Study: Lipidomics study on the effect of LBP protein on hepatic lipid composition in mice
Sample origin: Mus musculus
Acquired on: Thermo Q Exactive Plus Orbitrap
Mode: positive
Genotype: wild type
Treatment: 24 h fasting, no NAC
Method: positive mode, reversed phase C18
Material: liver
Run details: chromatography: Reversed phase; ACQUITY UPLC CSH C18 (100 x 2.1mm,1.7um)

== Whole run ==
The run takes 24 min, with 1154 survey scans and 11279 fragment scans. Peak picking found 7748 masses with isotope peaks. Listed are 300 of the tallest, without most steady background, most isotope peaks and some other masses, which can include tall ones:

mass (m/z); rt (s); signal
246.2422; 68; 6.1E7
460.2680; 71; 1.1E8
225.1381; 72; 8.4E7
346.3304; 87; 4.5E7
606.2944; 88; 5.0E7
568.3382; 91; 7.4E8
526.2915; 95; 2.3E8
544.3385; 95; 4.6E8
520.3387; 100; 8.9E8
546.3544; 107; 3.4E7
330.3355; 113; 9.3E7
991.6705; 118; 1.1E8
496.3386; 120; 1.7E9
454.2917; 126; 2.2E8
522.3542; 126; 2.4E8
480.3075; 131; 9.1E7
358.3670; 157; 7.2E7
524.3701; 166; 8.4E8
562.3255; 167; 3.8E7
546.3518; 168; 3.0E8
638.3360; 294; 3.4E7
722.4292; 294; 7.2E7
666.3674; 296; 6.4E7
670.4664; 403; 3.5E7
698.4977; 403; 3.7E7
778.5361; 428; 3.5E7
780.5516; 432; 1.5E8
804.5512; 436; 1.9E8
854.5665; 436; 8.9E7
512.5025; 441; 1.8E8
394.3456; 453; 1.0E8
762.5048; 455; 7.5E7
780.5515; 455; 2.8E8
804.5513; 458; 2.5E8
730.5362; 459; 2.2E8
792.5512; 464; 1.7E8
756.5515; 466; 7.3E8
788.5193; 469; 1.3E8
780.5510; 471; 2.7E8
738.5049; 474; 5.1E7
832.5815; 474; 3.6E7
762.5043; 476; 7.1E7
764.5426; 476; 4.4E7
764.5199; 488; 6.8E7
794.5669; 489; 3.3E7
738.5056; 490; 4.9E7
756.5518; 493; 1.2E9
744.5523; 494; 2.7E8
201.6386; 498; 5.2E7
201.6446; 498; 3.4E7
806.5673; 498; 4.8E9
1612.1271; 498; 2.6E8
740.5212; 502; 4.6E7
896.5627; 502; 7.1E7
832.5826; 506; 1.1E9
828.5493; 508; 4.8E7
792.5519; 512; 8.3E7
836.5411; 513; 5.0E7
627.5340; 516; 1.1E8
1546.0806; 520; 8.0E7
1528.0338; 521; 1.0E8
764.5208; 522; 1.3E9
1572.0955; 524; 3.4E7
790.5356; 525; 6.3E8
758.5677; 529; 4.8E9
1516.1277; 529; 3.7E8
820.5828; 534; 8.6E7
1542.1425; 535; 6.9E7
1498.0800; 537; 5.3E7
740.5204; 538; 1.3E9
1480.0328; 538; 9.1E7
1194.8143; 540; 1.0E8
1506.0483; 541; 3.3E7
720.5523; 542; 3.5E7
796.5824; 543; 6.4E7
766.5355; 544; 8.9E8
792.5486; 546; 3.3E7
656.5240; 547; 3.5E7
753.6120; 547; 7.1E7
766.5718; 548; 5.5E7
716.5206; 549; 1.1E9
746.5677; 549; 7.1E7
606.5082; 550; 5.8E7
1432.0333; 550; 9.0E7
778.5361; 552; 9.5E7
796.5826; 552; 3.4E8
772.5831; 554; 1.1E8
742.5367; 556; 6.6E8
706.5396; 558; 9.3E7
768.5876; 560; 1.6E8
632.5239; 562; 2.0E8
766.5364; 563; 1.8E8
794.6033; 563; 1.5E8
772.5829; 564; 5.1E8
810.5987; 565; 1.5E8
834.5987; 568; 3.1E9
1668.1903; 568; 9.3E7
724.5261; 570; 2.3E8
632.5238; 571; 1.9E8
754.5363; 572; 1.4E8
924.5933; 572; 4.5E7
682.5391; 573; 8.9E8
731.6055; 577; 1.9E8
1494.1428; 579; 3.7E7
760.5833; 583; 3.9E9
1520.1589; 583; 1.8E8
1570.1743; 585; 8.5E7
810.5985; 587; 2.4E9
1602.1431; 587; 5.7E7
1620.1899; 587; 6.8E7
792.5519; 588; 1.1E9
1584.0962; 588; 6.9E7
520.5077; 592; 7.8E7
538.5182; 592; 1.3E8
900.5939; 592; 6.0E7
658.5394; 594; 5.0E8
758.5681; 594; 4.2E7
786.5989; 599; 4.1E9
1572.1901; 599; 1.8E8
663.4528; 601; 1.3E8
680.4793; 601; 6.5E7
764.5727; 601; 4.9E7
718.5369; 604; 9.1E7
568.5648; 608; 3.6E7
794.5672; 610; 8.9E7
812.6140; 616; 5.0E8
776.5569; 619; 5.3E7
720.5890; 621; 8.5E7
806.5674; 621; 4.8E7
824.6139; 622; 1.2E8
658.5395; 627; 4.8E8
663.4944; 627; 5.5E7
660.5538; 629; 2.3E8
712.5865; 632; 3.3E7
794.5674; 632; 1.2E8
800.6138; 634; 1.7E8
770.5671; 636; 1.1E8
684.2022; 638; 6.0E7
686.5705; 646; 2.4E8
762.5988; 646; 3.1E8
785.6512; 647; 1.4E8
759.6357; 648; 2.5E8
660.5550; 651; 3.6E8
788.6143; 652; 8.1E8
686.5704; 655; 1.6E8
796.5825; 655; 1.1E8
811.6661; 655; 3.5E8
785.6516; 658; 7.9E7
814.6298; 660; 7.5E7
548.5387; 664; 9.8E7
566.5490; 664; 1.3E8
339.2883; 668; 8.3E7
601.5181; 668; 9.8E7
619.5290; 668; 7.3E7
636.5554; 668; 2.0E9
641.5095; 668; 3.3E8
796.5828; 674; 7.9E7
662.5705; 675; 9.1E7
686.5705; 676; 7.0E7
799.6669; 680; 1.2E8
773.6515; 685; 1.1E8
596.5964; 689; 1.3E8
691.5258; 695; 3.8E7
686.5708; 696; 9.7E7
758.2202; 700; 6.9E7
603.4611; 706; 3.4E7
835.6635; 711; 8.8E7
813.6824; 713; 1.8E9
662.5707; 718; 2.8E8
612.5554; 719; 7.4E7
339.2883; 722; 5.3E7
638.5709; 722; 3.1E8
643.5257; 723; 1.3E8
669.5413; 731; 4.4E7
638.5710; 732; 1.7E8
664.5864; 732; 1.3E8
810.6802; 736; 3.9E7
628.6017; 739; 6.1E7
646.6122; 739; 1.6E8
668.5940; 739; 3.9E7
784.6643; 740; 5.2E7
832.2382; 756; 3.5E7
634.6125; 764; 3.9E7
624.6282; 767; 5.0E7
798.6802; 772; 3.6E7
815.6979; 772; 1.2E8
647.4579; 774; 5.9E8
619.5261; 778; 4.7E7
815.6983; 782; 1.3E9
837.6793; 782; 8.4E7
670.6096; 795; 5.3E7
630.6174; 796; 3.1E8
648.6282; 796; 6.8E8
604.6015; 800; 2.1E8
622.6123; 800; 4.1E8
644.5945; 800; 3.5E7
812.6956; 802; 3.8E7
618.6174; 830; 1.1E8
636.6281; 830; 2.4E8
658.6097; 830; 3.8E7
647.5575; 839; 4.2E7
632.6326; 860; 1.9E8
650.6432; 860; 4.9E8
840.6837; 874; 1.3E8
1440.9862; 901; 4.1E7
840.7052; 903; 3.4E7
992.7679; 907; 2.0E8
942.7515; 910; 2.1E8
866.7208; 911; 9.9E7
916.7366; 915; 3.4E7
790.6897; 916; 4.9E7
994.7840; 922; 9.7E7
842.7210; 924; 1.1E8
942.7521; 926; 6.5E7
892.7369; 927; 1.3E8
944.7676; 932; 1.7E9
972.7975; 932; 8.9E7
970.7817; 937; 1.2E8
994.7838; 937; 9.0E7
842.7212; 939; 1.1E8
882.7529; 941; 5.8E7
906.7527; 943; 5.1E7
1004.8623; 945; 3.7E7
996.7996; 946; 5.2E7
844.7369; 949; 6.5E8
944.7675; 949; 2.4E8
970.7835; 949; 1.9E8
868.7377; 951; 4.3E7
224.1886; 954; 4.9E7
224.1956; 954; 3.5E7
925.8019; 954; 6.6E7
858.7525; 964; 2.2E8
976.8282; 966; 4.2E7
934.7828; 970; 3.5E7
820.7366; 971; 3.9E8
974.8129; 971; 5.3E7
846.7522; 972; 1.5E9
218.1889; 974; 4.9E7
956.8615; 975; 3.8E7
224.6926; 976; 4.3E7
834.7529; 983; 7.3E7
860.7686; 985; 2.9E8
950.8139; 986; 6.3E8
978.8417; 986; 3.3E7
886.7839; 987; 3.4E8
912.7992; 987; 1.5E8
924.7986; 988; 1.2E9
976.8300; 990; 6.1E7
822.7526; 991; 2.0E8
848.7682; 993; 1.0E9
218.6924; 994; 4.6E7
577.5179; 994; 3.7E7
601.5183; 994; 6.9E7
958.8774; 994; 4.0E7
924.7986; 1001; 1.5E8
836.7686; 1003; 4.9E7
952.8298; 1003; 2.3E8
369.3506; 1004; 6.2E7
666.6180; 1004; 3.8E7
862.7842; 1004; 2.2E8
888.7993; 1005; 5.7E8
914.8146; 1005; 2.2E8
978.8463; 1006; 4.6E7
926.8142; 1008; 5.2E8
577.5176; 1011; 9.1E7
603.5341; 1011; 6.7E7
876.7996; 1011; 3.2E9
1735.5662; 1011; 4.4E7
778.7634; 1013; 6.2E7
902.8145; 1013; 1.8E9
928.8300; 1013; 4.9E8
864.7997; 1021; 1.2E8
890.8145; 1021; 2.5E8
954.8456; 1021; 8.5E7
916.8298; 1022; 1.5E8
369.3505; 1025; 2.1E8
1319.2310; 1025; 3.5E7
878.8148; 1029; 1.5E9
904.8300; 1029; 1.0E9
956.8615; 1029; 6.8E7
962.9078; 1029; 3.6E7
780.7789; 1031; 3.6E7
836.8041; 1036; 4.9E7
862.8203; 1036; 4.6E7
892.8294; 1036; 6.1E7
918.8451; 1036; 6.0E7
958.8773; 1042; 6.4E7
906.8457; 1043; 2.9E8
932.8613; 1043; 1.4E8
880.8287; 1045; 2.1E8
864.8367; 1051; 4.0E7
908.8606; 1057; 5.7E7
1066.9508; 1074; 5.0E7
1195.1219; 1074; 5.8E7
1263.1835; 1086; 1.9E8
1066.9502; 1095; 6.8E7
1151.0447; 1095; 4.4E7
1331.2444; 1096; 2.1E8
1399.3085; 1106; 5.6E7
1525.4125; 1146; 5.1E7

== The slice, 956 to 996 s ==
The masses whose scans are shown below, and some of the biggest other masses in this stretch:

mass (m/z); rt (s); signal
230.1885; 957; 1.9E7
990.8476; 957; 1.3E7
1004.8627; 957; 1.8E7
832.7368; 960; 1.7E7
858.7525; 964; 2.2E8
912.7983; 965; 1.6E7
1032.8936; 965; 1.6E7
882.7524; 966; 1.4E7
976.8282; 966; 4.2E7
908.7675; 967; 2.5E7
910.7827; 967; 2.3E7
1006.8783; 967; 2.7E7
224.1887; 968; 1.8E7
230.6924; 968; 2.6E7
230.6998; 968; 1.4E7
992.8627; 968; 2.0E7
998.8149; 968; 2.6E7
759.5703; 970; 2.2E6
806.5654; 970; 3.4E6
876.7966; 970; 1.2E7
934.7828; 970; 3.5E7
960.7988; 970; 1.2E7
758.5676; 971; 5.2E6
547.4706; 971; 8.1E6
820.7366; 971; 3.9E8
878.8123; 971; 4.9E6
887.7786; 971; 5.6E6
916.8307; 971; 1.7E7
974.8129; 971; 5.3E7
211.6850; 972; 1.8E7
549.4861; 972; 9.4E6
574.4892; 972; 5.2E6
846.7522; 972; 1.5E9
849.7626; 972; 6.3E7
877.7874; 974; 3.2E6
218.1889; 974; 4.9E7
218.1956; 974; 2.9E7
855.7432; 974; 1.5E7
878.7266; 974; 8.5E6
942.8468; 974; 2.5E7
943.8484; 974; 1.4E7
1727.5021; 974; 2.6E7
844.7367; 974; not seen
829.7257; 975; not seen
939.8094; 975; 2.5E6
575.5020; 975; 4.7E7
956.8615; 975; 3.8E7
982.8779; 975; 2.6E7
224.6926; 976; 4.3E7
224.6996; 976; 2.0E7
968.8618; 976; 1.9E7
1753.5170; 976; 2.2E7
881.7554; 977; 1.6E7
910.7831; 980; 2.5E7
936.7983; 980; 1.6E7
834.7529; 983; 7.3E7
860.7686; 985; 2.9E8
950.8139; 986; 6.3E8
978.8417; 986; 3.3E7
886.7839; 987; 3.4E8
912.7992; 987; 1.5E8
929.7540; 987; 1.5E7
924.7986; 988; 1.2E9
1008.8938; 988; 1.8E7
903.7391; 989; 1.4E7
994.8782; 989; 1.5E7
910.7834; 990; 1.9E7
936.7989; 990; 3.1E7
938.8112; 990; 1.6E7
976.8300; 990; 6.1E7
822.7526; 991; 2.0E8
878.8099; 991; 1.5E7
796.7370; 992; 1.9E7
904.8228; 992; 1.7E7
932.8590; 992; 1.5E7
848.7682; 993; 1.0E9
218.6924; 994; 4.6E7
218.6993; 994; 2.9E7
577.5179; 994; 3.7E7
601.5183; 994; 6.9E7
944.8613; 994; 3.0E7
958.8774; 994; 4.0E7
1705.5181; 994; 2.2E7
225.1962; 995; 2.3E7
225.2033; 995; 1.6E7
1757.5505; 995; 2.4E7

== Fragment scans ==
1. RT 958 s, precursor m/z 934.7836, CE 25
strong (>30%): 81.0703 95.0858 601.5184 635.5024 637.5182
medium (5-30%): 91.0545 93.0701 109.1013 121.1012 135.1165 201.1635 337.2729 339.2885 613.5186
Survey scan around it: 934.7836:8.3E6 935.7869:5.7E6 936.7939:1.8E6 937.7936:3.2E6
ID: Level 3: TG 57:8 | C60H100O6 | [M+NH4]+.
Peak formulas, by exact mass:
- 81.0703 = C6H9+
- 91.0545 = C7H7+
- 93.0701 = C7H9+
- 95.0858 = C7H11+
- 109.1013 = C8H13+
- 121.1012 = C9H13+
- 135.1165 = C10H15+
- 201.1635 = C15H21+
- 337.2729 = C21H37O3+
- 339.2885 = C21H39O3+
- 601.5184 = C39H69O4+
- 613.5186 = C40H69O4+
- 635.5024 = C42H67O4+
- 637.5182 = C42H69O4+

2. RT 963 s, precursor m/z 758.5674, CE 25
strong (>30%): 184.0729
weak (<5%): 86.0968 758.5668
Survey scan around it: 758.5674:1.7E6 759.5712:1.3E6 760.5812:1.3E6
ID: [M+H]+ of PC 34:2, C42H80NO8P. (p = 0.99).
Peak formulas, by exact mass:
- 184.0729 = C5H15NO4P+
- 758.5668 = precursor

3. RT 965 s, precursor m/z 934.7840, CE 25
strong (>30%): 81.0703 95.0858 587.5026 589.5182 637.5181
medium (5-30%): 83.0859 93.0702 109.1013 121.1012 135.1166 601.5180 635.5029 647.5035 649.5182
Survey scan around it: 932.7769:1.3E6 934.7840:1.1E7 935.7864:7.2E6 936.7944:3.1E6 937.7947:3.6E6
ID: triacylglycerol; TG 57:8; C60H100O6; [M+NH4]+.
Peak formulas, by exact mass:
- 81.0703 = C6H9+
- 83.0859 = C6H11+
- 93.0702 = C7H9+
- 95.0858 = C7H11+
- 109.1013 = C8H13+
- 121.1012 = C9H13+
- 135.1166 = C10H15+
- 587.5026 = C38H67O4+
- 589.5182 = C38H69O4+
- 601.5180 = C39H69O4+
- 635.5029 = C42H67O4+
- 637.5181 = C42H69O4+
- 647.5035 = C43H67O4+
- 649.5182 = C43H69O4+

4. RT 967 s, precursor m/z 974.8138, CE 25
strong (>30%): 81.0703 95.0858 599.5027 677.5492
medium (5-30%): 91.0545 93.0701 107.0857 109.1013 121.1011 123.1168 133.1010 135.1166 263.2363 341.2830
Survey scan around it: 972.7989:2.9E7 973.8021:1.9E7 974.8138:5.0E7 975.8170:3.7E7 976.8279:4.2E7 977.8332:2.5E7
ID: Lipid: TG 60:9 (C63H104O6, [M+NH4]+).
Peak formulas, by exact mass:
- 81.0703 = C6H9+
- 91.0545 = C7H7+
- 93.0701 = C7H9+
- 95.0858 = C7H11+
- 107.0857 = C8H11+
- 109.1013 = C8H13+
- 121.1011 = C9H13+
- 123.1168 = C9H15+
- 133.1010 = C10H13+
- 135.1166 = C10H15+
- 263.2363 = C18H31O+
- 341.2830 = C24H37O+
- 599.5027 = C39H67O4+
- 677.5492 = C45H73O4+

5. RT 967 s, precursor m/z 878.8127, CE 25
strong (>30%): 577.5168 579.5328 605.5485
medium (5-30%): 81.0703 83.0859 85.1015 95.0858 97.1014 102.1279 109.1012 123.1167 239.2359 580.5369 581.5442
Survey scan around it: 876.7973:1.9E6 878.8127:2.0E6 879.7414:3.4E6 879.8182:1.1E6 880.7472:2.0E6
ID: The ion is C55H108NO6+. (p = 1.00). Likely class: Glycerolipids.
Peak formulas, by exact mass:
- 81.0703 = C6H9+
- 83.0859 = C6H11+
- 85.1015 = C6H13+
- 95.0858 = C7H11+
- 97.1014 = C7H13+
- 109.1012 = C8H13+
- 123.1167 = C9H15+
- 579.5328 = C37H71O4+
- 605.5485 = C39H73O4+

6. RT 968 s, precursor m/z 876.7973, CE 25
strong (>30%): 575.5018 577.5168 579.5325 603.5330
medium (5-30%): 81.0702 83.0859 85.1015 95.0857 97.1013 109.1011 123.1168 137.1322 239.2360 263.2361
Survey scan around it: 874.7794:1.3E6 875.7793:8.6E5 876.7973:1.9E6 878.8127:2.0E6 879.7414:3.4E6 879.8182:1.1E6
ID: [M+NH4]+ of TG 52:2, C55H102O6 (rule-based lipid annotation). Only the total of carbons and double bonds is known.
Peak formulas, by exact mass:
- 81.0702 = C6H9+
- 83.0859 = C6H11+
- 85.1015 = C6H13+
- 95.0857 = C7H11+
- 97.1013 = C7H13+
- 109.1011 = C8H13+
- 123.1168 = C9H15+
- 137.1322 = C10H17+
- 575.5018 = C37H67O4+
- 603.5330 = C39H71O4+

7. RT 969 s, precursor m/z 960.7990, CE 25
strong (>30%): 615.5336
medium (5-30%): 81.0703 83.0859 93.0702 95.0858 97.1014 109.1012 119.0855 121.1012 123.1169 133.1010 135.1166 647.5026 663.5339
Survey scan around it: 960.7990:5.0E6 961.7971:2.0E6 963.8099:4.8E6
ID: [M+NH4]+ of TG 59:9, C62H102O6 (rule-based lipid annotation).
Peak formulas, by exact mass:
- 81.0703 = C6H9+
- 83.0859 = C6H11+
- 93.0702 = C7H9+
- 95.0858 = C7H11+
- 97.1014 = C7H13+
- 109.1012 = C8H13+
- 119.0855 = C9H11+
- 121.1012 = C9H13+
- 123.1169 = C9H15+
- 133.1010 = C10H13+
- 135.1166 = C10H15+
- 615.5336 = C40H71O4+
- 647.5026 = C43H67O4+
- 663.5339 = C44H71O4+

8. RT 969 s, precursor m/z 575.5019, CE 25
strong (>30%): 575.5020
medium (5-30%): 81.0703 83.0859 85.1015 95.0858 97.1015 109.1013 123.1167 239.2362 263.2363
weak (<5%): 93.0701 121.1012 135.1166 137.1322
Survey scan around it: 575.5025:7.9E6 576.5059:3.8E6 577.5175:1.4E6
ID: Ion formula probably C37H67O4+. The call may need more than this one scan. (p = 0.68).
Peak formulas, by exact mass:
- 81.0703 = C6H9+
- 83.0859 = C6H11+
- 85.1015 = C6H13+
- 93.0701 = C7H9+
- 95.0858 = C7H11+
- 97.1015 = C7H13+
- 109.1013 = C8H13+
- 121.1012 = C9H13+
- 123.1167 = C9H15+
- 135.1166 = C10H15+
- 137.1322 = C10H17+
- 239.2362 = C16H31O+
- 263.2363 = C18H31O+
- 575.5020 = precursor

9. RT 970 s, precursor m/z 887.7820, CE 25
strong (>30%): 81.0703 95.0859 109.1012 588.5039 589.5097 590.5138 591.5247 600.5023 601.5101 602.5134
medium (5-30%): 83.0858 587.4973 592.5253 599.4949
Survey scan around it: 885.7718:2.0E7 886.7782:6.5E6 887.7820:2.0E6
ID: The ion is C55H103N2O6+. Another ion of the same compound would help confirm this. (p = 0.98).
Peak formulas, by exact mass:
- 81.0703 = C6H9+
- 83.0858 = C6H11+
- 95.0859 = C7H11+
- 109.1012 = C8H13+
- 589.5097 = C37H67NO4+•
- 590.5138 = C37H68NO4+
- 591.5247 = C37H69NO4+•
- 600.5023 = C38H66NO4+
- 601.5101 = C38H67NO4+•
- 602.5134 = C38H68NO4+

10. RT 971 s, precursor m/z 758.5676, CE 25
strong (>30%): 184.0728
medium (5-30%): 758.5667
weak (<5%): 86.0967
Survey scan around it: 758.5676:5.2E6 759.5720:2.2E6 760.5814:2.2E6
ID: [M+H]+ of PC 34:2, C42H80NO8P. (p = 0.99).
Peak formulas, by exact mass:
- 184.0728 = C5H15NO4P+
- 758.5667 = precursor

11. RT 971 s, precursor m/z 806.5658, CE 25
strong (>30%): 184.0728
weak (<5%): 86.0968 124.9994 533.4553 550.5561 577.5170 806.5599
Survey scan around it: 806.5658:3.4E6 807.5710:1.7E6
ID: PC 38:6, C46H80NO8P, [M+H]+; phosphatidylcholine by its class-specific fragments.
Peak formulas, by exact mass:
- 86.0968 = C5H12N+
- 184.0728 = C5H15NO4P+

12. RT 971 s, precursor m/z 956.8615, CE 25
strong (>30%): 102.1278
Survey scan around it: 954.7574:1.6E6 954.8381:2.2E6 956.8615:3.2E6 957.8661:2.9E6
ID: Ion formula probably C61H114NO6+. (p = 0.88)

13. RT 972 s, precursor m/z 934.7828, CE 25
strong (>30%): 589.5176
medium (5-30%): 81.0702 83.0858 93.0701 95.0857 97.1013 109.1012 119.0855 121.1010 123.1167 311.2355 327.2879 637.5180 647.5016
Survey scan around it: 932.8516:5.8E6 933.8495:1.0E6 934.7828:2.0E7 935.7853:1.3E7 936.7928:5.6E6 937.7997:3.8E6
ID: Level 3: TG 57:8 | C60H100O6 | [M+NH4]+. Sum composition; the individual chains are not resolved.
Peak formulas, by exact mass:
- 81.0702 = C6H9+
- 83.0858 = C6H11+
- 93.0701 = C7H9+
- 95.0857 = C7H11+
- 97.1013 = C7H13+
- 109.1012 = C8H13+
- 119.0855 = C9H11+
- 121.1010 = C9H13+
- 123.1167 = C9H15+
- 589.5176 = C38H69O4+
- 637.5180 = C42H69O4+
- 647.5016 = C43H67O4+

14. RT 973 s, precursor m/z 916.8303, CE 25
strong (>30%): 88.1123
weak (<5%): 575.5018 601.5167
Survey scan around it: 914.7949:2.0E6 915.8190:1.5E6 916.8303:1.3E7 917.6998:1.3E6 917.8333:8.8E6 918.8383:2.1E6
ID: The ion is C58H110NO6+. (p = 0.93) Likely class: Glycerolipids.

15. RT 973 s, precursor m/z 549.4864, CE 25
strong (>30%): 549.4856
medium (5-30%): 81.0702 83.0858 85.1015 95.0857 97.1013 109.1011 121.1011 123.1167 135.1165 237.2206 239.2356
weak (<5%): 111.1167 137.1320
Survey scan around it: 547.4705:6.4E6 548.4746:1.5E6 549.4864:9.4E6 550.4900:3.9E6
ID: The ion is C35H65O4+. (p = 1.00). Likely class: Glycerolipids.
Peak formulas, by exact mass:
- 81.0702 = C6H9+
- 83.0858 = C6H11+
- 85.1015 = C6H13+
- 95.0857 = C7H11+
- 97.1013 = C7H13+
- 109.1011 = C8H13+
- 111.1167 = C8H15+
- 121.1011 = C9H13+
- 123.1167 = C9H15+
- 135.1165 = C10H15+
- 137.1320 = C10H17+
- 237.2206 = C16H29O+
- 549.4856 = precursor

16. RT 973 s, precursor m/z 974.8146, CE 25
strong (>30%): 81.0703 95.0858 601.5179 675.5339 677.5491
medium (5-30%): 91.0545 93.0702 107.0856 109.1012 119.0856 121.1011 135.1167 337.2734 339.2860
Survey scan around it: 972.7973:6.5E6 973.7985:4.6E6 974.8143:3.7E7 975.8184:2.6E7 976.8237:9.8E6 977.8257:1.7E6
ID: [M+NH4]+ of TG 60:9, C63H104O6 (rule-based lipid annotation).
Peak formulas, by exact mass:
- 81.0703 = C6H9+
- 91.0545 = C7H7+
- 93.0702 = C7H9+
- 95.0858 = C7H11+
- 107.0856 = C8H11+
- 109.1012 = C8H13+
- 119.0856 = C9H11+
- 121.1011 = C9H13+
- 135.1167 = C10H15+
- 337.2734 = C21H37O3+
- 601.5179 = C39H69O4+
- 675.5339 = C45H71O4+
- 677.5491 = C45H73O4+

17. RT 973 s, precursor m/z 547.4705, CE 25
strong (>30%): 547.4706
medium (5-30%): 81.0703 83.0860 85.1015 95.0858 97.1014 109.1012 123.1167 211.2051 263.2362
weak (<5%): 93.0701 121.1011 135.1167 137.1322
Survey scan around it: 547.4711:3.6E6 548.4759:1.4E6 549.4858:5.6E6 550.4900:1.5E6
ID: The ion is C35H63O4+. (p = 0.97). Likely class: Glycerolipids.
Peak formulas, by exact mass:
- 81.0703 = C6H9+
- 83.0860 = C6H11+
- 85.1015 = C6H13+
- 93.0701 = C7H9+
- 95.0858 = C7H11+
- 97.1014 = C7H13+
- 109.1012 = C8H13+
- 121.1011 = C9H13+
- 123.1167 = C9H15+
- 135.1167 = C10H15+
- 137.1322 = C10H17+
- 211.2051 = C14H27O+
- 263.2362 = C18H31O+
- 547.4706 = precursor

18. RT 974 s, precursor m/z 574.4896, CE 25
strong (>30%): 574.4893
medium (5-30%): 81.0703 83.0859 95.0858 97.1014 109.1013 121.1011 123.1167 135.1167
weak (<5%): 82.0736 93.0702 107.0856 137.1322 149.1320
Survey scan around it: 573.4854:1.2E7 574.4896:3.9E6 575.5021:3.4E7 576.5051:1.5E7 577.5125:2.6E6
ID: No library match. No confident formula. By mass alone: 149.1320 C11H17+, 137.1322 C10H17+, 135.1167 C10H15+, 123.1167 C9H15+, 121.1011 C9H13+, 109.1013 C8H13+, 107.0856 C8H11+, 97.1014 C7H13+, 95.0858 C7H11+, 93.0702 C7H9+, 83.0859 C6H11+, 81.0703 C6H9+.

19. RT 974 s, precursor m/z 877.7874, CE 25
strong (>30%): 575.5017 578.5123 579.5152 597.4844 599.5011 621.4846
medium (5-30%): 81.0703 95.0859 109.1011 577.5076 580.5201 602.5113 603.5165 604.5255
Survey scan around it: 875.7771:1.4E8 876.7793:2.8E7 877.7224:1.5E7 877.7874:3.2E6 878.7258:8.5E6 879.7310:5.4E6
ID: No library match. No confident formula. By mass alone: 109.1011 C8H13+, 95.0859 C7H11+, 81.0703 C6H9+. The spectrum may be mixed.

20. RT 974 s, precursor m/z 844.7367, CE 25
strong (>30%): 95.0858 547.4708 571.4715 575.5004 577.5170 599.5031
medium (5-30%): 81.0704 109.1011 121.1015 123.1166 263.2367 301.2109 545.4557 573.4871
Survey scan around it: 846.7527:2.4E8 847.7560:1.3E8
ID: Level 3: TG 50:4 | C53H94O6 | [M+NH4]+.
Peak formulas, by exact mass:
- 81.0704 = C6H9+
- 95.0858 = C7H11+
- 109.1011 = C8H13+
- 121.1015 = C9H13+
- 123.1166 = C9H15+
- 263.2367 = C18H31O+
- 545.4557 = C35H61O4+
- 547.4708 = C35H63O4+
- 571.4715 = C37H63O4+
- 573.4871 = C37H65O4+
- 599.5031 = C39H67O4+

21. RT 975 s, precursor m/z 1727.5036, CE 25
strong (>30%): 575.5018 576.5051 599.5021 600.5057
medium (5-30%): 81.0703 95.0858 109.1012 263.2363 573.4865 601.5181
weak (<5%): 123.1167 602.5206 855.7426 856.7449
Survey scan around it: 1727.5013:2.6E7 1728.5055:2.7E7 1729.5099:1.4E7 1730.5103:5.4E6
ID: The ion is C110H200NO12+. Another ion of the same compound would help confirm this. Much of the strong signal is not assigned to this ion.

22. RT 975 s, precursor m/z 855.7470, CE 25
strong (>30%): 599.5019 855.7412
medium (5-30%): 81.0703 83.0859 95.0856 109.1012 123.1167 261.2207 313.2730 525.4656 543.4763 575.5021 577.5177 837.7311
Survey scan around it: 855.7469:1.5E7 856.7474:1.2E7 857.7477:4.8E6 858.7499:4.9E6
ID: C55H99O6+; most likely C55H98O6 as [M+H]+. No structure assigned. (p = 0.94). Likely class: Glycerolipids.
Peak formulas, by exact mass:
- 81.0703 = C6H9+
- 83.0859 = C6H11+
- 95.0856 = C7H11+
- 109.1012 = C8H13+
- 123.1167 = C9H15+
- 261.2207 = C18H29O+
- 313.2730 = C19H37O3+
- 525.4656 = C36H61O2+
- 543.4763 = C36H63O3+
- 575.5021 = C37H67O4+
- 577.5177 = C37H69O4+
- 599.5019 = C39H67O4+
- 837.7311 = C55H97O5+ (loss of H2O)
- 855.7412 = precursor

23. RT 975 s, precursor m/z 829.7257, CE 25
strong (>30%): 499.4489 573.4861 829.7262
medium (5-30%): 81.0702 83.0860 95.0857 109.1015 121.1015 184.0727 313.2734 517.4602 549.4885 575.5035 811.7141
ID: C53H97O6+; most likely C53H96O6 as [M+H]+. No structure assigned. (p = 0.96). Likely class: Glycerolipids.
Peak formulas, by exact mass:
- 81.0702 = C6H9+
- 83.0860 = C6H11+
- 95.0857 = C7H11+
- 109.1015 = C8H13+
- 121.1015 = C9H13+
- 313.2734 = C19H37O3+
- 517.4602 = C34H61O3+
- 549.4885 = C35H65O4+
- 573.4861 = C37H65O4+
- 575.5035 = C37H67O4+
- 829.7262 = precursor

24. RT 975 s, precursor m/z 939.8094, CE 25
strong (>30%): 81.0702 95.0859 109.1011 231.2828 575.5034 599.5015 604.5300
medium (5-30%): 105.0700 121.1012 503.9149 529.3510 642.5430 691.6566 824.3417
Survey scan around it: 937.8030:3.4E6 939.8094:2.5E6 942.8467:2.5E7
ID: The ion is C59H107N2O6+. Another ion of the same compound would help confirm this. (p = 0.98).
Peak formulas, by exact mass:
- 81.0702 = C6H9+
- 95.0859 = C7H11+
- 105.0700 = C8H9+
- 109.1011 = C8H13+
- 121.1012 = C9H13+
- 529.3510 = C32H49O6+
- 575.5034 = C37H67O4+
- 604.5300 = C38H70NO4+

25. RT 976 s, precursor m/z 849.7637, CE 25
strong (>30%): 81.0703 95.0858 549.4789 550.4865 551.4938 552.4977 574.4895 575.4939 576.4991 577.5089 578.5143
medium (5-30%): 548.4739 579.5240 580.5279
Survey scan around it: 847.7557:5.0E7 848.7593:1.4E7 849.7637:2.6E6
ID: Ion formula probably C52H101N2O6+. Another ion of the same compound would help confirm this. (p = 0.88).
Peak formulas, by exact mass:
- 81.0703 = C6H9+
- 95.0858 = C7H11+
- 550.4865 = C34H64NO4+
- 552.4977 = C34H66NO4+
- 575.4939 = C36H65NO4+•
- 576.4991 = C36H66NO4+
- 577.5089 = C36H67NO4+•
- 578.5143 = C36H68NO4+

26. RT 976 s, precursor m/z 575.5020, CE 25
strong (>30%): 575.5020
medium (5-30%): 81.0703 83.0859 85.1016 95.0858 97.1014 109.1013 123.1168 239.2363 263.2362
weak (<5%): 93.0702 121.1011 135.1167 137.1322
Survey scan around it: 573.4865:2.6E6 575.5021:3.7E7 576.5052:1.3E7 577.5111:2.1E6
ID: The ion is C37H67O4+. (p = 1.00). Likely class: Glycerolipids.
Peak formulas, by exact mass:
- 81.0703 = C6H9+
- 83.0859 = C6H11+
- 85.1016 = C6H13+
- 93.0702 = C7H9+
- 95.0858 = C7H11+
- 97.1014 = C7H13+
- 109.1013 = C8H13+
- 121.1011 = C9H13+
- 123.1168 = C9H15+
- 135.1167 = C10H15+
- 137.1322 = C10H17+
- 239.2363 = C16H31O+
- 263.2362 = C18H31O+
- 575.5020 = precursor

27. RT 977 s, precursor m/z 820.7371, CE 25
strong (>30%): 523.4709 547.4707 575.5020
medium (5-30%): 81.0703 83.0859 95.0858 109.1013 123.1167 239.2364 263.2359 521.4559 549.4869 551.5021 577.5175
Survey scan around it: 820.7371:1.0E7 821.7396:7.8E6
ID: [M+NH4]+ of TG 48:2, C51H94O6 (rule-based lipid annotation).
Peak formulas, by exact mass:
- 81.0703 = C6H9+
- 83.0859 = C6H11+
- 95.0858 = C7H11+
- 109.1013 = C8H13+
- 123.1167 = C9H15+
- 239.2364 = C16H31O+
- 521.4559 = C33H61O4+
- 523.4709 = C33H63O4+
- 547.4707 = C35H63O4+
- 549.4869 = C35H65O4+
- 551.5021 = C35H67O4+
- 575.5020 = C37H67O4+
- 577.5175 = C37H69O4+

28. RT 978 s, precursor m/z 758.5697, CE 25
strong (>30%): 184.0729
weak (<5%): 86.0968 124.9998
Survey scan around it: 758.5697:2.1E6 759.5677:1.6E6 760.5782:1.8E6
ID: [M+H]+ of PC 34:2, C42H80NO8P. (p = 0.99).
Peak formulas, by exact mass:
- 184.0729 = C5H15NO4P+

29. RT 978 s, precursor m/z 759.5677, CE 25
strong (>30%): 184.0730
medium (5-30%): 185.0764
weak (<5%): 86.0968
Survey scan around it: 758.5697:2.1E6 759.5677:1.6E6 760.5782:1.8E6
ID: [M+H]+ of PC 34:2, C42H80NO8P. The selected precursor is its M+1 isotope peak. (p = 0.91)

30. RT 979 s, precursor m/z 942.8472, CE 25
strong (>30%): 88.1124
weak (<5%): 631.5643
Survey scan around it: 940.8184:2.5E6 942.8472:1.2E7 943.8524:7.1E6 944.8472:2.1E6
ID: Ion formula probably C60H112NO6+. A better scan would help confirm this. (p = 0.81)

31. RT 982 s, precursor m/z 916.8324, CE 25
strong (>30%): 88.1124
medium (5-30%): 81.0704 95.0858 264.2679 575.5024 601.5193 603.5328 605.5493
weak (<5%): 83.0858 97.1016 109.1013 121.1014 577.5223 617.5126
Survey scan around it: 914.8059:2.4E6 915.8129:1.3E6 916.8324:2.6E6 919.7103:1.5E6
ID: The ion is C58H110NO6+. (p = 0.90). Likely class: Glycerolipids. A better scan would help confirm this.
Peak formulas, by exact mass:
- 81.0704 = C6H9+
- 95.0858 = C7H11+
- 109.1013 = C8H13+
- 264.2679 = C18H34N+
- 575.5024 = C37H67O4+
- 601.5193 = C39H69O4+
- 603.5328 = C39H71O4+
- 605.5493 = C39H73O4+

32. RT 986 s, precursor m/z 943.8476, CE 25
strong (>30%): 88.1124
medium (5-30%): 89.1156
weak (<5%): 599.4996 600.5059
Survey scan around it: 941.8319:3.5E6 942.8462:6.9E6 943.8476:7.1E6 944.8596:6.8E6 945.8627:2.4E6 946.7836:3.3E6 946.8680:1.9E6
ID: Ion formula probably C60H112NO6+. The selected precursor is its M+1 isotope peak. (p = 0.81)

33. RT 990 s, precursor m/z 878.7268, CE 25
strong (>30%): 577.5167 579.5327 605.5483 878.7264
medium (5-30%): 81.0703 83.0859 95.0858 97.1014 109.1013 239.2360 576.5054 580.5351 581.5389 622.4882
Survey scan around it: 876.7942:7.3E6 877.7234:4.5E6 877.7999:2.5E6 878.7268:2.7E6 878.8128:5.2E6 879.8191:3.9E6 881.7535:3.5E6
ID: Ion formula probably C55H98NaO6+. The spectrum may be mixed.

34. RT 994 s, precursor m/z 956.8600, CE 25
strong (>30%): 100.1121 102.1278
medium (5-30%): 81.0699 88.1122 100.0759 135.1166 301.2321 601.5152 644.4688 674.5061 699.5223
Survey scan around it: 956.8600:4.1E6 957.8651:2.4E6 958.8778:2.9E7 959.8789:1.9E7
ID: Ion formula probably C61H114NO6+. A better scan would help confirm this. (p = 0.81).
Peak formulas, by exact mass:
- 81.0699 = C6H9+
- 135.1166 = C10H15+

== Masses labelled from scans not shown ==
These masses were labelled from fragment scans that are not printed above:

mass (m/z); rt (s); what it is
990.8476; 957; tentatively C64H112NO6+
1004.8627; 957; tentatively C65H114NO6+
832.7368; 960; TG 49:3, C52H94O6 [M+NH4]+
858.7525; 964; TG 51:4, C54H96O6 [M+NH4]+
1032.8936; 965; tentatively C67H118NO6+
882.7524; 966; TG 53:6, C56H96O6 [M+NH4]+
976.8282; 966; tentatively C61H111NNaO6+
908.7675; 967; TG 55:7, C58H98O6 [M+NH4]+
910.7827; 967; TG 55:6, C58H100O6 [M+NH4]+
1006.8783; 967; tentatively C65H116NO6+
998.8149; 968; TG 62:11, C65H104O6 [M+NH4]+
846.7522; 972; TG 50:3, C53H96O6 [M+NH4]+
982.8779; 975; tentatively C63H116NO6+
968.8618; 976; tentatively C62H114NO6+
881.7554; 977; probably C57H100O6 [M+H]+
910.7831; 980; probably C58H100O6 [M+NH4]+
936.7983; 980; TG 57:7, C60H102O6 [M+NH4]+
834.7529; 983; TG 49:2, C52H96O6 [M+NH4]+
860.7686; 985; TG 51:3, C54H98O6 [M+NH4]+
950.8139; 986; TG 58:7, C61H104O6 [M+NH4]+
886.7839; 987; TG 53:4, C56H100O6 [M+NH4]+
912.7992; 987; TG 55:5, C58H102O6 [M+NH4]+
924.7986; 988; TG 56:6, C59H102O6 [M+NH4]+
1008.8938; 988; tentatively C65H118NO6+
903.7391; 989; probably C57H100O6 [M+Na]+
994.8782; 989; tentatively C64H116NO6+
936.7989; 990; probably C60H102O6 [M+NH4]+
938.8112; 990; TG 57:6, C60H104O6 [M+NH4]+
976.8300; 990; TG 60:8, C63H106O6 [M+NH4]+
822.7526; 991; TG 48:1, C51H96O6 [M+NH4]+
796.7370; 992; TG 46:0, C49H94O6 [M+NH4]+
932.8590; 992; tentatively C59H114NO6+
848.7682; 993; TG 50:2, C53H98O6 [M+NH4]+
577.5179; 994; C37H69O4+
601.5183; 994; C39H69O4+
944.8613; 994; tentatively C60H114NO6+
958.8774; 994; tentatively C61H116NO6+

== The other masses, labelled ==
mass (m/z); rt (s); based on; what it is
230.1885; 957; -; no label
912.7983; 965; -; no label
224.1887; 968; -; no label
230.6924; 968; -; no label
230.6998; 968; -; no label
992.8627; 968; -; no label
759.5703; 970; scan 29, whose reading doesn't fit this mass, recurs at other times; no label (perhaps background, or a peak's tail)
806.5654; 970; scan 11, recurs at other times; PC 38:6, C46H80NO8P [M+H]+ (perhaps background, or a peak's tail)
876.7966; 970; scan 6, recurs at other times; TG 52:2, C55H102O6 [M+NH4]+ (perhaps background, or a peak's tail)
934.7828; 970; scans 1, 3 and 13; TG 57:8, C60H100O6 [M+NH4]+
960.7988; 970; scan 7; TG 59:9, C62H102O6 [M+NH4]+
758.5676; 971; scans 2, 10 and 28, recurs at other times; PC 34:2, C42H80NO8P [M+H]+ (perhaps background, or a peak's tail)
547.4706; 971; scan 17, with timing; C35H63O4+, probably an in-source fragment of the molecule that gives 820.7366 (TG 48:2)
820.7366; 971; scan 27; TG 48:2, C51H94O6 [M+NH4]+
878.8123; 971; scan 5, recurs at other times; C55H108NO6+ (perhaps background, or a peak's tail)
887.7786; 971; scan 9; probably C55H103N2O6+
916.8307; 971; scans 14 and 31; C58H110NO6+
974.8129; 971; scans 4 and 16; TG 60:9, C63H104O6 [M+NH4]+
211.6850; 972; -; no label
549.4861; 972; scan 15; C35H65O4+
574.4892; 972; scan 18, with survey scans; probably an isotope peak of 573.4857
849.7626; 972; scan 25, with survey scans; probably an isotope peak of 846.7522, and not the ion that its scan alone suggests
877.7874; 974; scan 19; no label
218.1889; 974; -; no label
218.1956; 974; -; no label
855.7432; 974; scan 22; probably C55H98O6 [M+H]+
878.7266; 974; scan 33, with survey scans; probably an isotope peak of 877.7230
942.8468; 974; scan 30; tentatively C60H112NO6+
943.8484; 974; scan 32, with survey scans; probably an isotope peak of 942.8468
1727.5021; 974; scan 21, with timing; probably [2M+NH4]+ of the molecule that gives 855.7432 (C55H98O6)
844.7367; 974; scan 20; TG 50:4, C53H94O6 [M+NH4]+ (not in the survey scan, so doubtful)
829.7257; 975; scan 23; probably C53H96O6 [M+H]+ (not in the survey scan, so doubtful)
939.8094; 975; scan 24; probably C59H107N2O6+
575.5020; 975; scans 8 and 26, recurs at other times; tentatively C37H67O4+ (perhaps background, or a peak's tail)
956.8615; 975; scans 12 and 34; tentatively C61H114NO6+
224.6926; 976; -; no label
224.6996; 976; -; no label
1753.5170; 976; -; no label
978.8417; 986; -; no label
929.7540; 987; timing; probably [M+Na]+ of the molecule that gives 924.7986 (TG 56:6)
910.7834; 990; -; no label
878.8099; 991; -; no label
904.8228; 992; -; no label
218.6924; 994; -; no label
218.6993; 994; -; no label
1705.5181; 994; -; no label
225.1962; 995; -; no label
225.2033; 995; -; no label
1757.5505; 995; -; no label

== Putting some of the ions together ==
- At 971 s, 2 masses probably come from one molecule, TG 48:2 (C51H94O6): 820.7366 [M+NH4]+ and 547.4706 fragment.
- At 974 s, 2 masses probably come from one molecule, C55H98O6: 855.7432 [M+H]+ and 1727.5021 [2M+NH4]+.
- At 988 s, 2 masses probably come from one molecule, TG 56:6 (C59H102O6): 924.7986 [M+NH4]+ and 929.7540 [M+Na]+.